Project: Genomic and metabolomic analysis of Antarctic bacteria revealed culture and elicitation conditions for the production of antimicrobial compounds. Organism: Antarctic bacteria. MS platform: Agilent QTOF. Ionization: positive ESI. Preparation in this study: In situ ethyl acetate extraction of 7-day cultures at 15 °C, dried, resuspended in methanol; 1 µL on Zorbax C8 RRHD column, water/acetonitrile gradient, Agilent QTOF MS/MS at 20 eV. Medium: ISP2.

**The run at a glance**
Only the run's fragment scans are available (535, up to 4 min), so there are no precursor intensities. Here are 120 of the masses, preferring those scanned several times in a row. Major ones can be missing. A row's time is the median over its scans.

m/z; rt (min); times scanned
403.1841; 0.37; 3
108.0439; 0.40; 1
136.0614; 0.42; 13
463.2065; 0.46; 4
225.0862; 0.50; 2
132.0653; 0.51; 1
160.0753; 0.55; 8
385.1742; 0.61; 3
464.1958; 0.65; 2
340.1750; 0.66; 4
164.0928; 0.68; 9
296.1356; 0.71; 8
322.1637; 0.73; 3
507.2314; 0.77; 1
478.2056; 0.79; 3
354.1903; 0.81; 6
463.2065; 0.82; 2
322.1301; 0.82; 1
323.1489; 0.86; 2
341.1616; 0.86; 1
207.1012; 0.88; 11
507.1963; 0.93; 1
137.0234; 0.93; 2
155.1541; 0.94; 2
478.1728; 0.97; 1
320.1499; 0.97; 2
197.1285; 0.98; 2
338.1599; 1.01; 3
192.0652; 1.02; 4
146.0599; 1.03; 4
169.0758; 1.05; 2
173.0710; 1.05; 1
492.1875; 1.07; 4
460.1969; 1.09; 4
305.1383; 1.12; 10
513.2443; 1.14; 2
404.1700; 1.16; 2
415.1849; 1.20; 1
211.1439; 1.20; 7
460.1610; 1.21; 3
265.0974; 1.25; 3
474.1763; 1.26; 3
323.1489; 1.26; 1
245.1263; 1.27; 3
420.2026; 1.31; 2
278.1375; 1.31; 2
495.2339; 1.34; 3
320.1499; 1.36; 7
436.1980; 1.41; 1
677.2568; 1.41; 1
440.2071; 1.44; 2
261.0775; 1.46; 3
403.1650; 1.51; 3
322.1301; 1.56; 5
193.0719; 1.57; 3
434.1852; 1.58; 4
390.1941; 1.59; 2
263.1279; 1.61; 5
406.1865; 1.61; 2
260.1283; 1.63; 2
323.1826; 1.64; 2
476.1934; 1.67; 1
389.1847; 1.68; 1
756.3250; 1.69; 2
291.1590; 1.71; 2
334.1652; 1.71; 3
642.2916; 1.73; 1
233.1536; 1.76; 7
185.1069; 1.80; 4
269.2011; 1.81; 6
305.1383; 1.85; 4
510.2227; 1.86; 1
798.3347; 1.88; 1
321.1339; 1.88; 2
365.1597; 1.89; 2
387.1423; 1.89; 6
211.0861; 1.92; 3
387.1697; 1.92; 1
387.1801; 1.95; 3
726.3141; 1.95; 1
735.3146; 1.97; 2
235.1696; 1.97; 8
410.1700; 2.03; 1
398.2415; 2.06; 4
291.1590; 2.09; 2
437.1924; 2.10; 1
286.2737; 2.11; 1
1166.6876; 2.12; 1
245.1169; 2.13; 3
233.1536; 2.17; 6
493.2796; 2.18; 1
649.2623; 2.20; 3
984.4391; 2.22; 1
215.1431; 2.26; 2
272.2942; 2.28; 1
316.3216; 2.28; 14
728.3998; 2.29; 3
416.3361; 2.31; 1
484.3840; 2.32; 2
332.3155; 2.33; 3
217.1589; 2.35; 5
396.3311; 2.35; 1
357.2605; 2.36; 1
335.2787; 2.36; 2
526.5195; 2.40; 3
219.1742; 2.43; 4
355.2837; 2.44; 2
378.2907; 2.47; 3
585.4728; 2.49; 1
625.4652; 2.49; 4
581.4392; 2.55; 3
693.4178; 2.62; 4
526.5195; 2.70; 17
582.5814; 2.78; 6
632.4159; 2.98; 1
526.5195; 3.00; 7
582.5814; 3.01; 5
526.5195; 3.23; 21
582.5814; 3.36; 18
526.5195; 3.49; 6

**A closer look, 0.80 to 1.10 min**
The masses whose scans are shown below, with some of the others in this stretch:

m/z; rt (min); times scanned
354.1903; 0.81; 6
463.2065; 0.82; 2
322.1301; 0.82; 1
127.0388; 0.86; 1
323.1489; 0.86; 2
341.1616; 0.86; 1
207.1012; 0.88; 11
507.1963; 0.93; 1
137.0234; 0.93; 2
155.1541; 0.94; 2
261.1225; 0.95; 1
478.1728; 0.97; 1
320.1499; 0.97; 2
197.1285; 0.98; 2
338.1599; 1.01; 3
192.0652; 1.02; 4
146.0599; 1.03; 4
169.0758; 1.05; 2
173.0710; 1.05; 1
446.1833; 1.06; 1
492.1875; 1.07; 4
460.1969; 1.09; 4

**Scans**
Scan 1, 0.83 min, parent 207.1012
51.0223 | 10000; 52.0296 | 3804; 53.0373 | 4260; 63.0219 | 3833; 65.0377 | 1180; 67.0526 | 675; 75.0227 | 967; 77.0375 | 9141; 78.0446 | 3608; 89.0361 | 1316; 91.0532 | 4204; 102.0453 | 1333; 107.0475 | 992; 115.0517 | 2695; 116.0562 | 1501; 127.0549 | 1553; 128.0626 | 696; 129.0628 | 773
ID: C12H15O3+; most likely C12H14O3 as [M+H]+. No structure assigned.
Peak assignments:
51.0223 C4H3+
53.0373 C4H5+
63.0219 C5H3+
65.0377 C5H5+
67.0526 C5H7+
77.0375 C6H5+
91.0532 C7H7+
107.0475 C7H7O+
127.0549 C10H7+

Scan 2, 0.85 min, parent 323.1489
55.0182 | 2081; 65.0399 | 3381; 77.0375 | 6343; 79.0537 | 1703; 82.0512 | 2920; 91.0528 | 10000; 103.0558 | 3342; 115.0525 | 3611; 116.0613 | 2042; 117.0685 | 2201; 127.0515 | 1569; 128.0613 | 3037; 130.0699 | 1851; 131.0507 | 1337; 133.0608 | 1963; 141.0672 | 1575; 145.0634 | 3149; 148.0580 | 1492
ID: Tentative composition C17H23O6+.
Peak assignments:
55.0182 C3H3O+
65.0399 C5H5+
77.0375 C6H5+
79.0537 C6H7+
91.0528 C7H7+
115.0525 C9H7+
117.0685 C9H9+
145.0634 C10H9O+

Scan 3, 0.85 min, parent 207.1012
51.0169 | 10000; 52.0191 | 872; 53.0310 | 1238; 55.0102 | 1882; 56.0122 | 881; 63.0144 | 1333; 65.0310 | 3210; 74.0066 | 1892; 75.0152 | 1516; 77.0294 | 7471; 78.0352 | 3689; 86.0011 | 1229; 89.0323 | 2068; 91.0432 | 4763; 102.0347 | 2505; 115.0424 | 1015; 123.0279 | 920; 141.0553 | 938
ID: Ion formula C12H15O3+; adduct and structure open. A better scan would help confirm this. Some main peaks are unassigned, so the spectrum may be mixed.

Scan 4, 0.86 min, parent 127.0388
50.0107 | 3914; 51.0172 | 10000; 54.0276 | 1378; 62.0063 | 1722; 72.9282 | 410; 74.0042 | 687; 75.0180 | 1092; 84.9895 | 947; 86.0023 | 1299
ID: Tentative composition C6H7O3+. A better scan would help confirm this. Some main peaks are unassigned, so the spectrum may be mixed.

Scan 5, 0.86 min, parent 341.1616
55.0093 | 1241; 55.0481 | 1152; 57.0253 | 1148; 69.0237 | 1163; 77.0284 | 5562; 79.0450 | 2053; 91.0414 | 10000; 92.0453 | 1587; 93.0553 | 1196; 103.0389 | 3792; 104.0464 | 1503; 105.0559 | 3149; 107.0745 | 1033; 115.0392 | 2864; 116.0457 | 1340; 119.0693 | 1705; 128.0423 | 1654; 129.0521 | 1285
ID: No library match. No confident formula. By mass alone: 119.0693 C5H11O3+.

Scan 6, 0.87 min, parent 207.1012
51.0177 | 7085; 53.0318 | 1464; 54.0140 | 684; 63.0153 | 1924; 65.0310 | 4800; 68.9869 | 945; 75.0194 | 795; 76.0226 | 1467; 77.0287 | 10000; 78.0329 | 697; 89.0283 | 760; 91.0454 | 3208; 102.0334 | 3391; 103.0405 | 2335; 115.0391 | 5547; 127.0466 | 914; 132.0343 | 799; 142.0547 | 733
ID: Ion formula C12H15O3+; adduct and structure open. A better scan would help confirm this. Some main peaks are unassigned, so the spectrum may be mixed.

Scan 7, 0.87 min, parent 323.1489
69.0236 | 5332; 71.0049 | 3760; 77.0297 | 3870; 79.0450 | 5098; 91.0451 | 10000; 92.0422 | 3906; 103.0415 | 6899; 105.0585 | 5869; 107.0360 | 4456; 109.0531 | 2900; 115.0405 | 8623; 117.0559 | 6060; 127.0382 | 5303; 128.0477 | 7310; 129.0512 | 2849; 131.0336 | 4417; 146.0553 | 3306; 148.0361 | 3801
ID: Tentative composition C18H19N4O2+. This ion alone may not settle the call.
Peak assignments:
128.0477 C9H6N+

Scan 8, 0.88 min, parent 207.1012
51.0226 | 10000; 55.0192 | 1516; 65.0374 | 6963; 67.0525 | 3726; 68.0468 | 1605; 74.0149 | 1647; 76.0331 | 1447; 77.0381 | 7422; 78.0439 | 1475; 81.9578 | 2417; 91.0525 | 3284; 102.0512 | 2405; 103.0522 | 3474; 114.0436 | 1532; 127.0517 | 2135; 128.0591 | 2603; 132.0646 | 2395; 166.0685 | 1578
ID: Ion formula C12H15O3+; adduct and structure open.
Peak assignments:
51.0226 C4H3+
55.0192 C3H3O+
65.0374 C5H5+
67.0525 C5H7+
77.0381 C6H5+
91.0525 C7H7+

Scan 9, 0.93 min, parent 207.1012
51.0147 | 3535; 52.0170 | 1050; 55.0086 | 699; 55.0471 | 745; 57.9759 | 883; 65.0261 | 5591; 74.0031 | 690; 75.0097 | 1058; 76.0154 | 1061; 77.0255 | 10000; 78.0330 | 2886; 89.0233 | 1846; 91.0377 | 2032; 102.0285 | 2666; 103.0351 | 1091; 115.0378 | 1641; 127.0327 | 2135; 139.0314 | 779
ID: Ion formula C12H15O3+; adduct and structure open. A better scan would help confirm this. Some main peaks are unassigned, so the spectrum may be mixed.

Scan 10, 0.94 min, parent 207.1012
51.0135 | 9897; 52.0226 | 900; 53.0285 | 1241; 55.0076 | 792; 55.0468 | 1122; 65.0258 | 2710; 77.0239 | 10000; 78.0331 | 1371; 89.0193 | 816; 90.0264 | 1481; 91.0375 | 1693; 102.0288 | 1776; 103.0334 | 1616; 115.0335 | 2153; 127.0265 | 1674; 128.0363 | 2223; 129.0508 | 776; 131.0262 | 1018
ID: Ion formula C12H15O3+; adduct and structure open. A better scan would help confirm this. Some main peaks are unassigned, so the spectrum may be mixed.

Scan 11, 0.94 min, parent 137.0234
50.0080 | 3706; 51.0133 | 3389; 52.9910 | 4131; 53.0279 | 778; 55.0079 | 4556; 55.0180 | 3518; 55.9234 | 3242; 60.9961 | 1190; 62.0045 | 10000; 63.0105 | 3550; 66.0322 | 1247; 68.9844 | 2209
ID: Ion formula C7H5O3+; adduct and structure open. A better scan would help confirm this. Some main peaks are unassigned, so the spectrum may be mixed.

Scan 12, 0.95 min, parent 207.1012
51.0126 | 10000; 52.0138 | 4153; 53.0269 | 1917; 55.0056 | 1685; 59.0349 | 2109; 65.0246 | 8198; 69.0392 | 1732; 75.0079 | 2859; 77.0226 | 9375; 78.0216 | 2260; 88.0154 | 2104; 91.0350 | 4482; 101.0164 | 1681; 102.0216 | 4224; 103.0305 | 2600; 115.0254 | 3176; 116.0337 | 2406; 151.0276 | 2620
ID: Tentative composition C12H15O3+. A better scan would help confirm this. Some main peaks are unassigned, so the spectrum may be mixed.

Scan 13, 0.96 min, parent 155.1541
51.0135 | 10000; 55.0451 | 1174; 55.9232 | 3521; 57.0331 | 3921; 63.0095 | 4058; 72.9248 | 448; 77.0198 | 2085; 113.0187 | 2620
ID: Tentative composition C9H19N2+. A better scan would help confirm this. Some main peaks are unassigned, so the spectrum may be mixed.

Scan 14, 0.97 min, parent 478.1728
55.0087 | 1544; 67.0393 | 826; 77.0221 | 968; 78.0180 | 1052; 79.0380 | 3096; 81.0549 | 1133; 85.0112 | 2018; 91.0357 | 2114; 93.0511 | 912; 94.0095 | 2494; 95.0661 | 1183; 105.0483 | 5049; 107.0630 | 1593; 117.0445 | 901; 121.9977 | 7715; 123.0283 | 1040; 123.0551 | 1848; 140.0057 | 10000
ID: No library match. No confident formula. By mass alone: 79.0380 C2H7O3+, 77.0221 C2H5O3+.

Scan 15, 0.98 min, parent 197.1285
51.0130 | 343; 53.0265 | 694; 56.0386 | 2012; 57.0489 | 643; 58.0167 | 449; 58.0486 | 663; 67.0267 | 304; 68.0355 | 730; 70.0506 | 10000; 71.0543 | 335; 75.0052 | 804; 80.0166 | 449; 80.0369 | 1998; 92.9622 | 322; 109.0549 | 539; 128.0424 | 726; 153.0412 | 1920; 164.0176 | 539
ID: Tentative composition C10H17N2O2+. A better scan would help confirm this. Some main peaks are unassigned, so the spectrum may be mixed.

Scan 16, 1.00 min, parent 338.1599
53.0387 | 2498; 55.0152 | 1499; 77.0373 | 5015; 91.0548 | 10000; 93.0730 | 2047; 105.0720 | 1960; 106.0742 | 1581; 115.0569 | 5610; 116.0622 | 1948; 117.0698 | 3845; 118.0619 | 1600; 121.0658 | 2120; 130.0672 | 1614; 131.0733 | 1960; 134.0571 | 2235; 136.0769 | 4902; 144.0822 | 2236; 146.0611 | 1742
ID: Tentative composition C17H24NO6+. A better scan would help confirm this.
Peak assignments:
53.0387 C4H5+
77.0373 C6H5+
91.0548 C7H7+
117.0698 C9H9+
121.0658 C8H9O+
146.0611 C9H8NO+

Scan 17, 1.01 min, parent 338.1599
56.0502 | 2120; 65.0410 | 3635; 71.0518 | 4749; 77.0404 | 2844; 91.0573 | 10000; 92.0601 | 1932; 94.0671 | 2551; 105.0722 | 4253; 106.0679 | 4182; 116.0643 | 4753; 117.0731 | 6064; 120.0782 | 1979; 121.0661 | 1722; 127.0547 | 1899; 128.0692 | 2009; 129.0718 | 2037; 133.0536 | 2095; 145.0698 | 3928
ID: Tentative composition C17H24NO6+. A better scan would help confirm this. Some main peaks are unassigned, so the spectrum may be mixed.

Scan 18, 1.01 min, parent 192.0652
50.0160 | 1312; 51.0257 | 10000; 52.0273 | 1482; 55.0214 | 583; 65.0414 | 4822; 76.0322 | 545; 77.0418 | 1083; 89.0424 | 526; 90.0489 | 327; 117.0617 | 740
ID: Ion formula C10H10NO3+; adduct and structure open. A better scan would help confirm this. Some main peaks are unassigned, so the spectrum may be mixed.

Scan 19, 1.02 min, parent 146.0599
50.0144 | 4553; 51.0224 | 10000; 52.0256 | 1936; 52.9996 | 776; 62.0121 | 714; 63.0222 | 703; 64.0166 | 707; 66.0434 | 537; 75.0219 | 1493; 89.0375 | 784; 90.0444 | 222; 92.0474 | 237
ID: Ion formula C9H8NO+; adduct and structure open.
Peak assignments:
51.0224 C4H3+ (C5H5NO lost)
63.0222 C5H3+ (C4H5NO lost)
64.0166 C4H2N+ (C5H6O lost)
89.0375 C7H5+ (C2H3NO lost)

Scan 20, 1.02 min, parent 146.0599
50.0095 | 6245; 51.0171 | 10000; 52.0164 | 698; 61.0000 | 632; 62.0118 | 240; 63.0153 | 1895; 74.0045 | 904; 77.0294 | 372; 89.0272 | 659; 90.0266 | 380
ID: Ion formula C9H8NO+; adduct and structure open. Some main peaks are unassigned, so the spectrum may be mixed.

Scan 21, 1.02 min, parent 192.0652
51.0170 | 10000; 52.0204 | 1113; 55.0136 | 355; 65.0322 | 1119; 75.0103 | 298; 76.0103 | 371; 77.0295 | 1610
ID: Ion formula C10H10NO3+; adduct and structure open. A better scan would help confirm this. Some main peaks are unassigned, so the spectrum may be mixed.

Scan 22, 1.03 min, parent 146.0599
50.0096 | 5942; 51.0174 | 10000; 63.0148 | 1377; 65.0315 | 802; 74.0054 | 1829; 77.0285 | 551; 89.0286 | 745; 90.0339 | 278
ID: Ion formula C9H8NO+; adduct and structure open. Some main peaks are unassigned, so the spectrum may be mixed.

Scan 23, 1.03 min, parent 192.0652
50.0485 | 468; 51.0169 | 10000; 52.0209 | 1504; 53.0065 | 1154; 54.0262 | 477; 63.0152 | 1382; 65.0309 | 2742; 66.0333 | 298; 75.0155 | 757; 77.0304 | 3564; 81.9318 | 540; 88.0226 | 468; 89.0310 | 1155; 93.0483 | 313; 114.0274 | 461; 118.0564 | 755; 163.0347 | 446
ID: Ion formula C10H10NO3+; adduct and structure open. A better scan would help confirm this. Some main peaks are unassigned, so the spectrum may be mixed.

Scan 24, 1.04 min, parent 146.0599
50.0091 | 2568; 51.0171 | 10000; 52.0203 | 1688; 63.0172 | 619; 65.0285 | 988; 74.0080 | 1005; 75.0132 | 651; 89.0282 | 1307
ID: Tentative composition C9H8NO+. Some main peaks are unassigned, so the spectrum may be mixed.

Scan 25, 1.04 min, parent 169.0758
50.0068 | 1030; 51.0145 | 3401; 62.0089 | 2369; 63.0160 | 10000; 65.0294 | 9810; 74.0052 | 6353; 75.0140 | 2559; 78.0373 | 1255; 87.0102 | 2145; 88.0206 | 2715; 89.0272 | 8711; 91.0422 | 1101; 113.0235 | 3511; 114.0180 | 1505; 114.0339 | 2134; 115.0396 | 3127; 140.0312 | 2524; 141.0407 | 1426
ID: Ion formula C11H9N2+; adduct and structure open. A better scan would help confirm this. Some main peaks are unassigned, so the spectrum may be mixed.

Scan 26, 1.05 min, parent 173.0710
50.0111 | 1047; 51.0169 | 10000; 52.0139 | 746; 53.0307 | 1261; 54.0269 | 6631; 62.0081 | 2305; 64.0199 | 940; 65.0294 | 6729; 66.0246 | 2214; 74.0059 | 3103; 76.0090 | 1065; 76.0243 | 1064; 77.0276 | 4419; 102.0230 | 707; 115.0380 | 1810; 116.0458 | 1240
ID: Ion formula C10H9N2O+; adduct and structure open. A better scan would help confirm this. Some main peaks are unassigned, so the spectrum may be mixed.

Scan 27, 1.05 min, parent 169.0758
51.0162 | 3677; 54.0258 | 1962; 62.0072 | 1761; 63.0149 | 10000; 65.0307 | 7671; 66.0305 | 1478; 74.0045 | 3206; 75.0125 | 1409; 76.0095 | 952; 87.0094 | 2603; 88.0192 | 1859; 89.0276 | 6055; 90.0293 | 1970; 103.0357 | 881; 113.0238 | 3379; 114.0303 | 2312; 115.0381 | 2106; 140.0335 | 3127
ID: Ion formula C11H9N2+; adduct and structure open. A better scan would help confirm this. Some main peaks are unassigned, so the spectrum may be mixed.

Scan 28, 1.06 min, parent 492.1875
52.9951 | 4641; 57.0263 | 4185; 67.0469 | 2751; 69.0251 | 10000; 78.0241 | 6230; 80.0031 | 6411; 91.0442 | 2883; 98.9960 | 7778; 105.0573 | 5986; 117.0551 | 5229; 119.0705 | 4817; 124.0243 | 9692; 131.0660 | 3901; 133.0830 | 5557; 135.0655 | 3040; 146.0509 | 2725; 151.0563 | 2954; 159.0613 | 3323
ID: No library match. No confident formula.

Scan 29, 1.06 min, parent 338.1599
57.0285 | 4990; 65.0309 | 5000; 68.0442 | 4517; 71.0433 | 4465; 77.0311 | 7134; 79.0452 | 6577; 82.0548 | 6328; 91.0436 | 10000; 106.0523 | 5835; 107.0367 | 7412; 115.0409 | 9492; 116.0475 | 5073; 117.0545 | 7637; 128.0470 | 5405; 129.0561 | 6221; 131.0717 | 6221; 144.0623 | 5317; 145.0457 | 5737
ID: Tentative composition C17H24NO6+. A better scan would help confirm this. Some main peaks are unassigned, so the spectrum may be mixed.

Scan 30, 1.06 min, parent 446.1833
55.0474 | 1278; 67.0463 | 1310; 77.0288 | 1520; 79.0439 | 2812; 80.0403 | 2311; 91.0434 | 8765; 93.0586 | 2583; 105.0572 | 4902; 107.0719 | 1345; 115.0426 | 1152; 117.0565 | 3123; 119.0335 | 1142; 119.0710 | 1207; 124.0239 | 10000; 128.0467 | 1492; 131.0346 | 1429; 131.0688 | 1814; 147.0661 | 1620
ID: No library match. Candidate ion formulas, none certain: C20H32NO8S+ 0.15.

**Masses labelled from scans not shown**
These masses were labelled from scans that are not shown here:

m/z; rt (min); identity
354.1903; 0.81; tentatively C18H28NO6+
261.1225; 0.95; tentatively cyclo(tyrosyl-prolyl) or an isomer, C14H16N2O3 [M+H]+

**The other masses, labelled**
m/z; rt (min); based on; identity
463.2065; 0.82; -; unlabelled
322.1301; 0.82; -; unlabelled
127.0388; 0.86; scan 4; tentatively C6H7O3+ (the spectrum may be mixed)
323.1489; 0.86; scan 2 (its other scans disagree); tentatively C17H23O6+
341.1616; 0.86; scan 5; unlabelled
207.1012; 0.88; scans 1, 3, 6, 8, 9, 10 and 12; probably C12H14O3 [M+H]+
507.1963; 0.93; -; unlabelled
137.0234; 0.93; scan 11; probably C7H5O3+ (the spectrum may be mixed)
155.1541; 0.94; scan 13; tentatively C9H19N2+ (the spectrum may be mixed)
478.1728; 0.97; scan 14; unlabelled
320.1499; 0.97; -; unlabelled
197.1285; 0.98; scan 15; tentatively C10H17N2O2+ (the spectrum may be mixed)
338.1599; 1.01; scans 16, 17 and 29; tentatively C17H24NO6+
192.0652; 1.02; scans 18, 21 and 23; probably C10H10NO3+ (the spectrum may be mixed)
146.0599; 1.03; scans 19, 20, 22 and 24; C9H8NO+
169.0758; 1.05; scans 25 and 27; probably C11H9N2+ (the spectrum may be mixed)
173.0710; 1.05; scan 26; probably C10H9N2O+ (the spectrum may be mixed)
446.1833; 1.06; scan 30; unlabelled
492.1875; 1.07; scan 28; unlabelled
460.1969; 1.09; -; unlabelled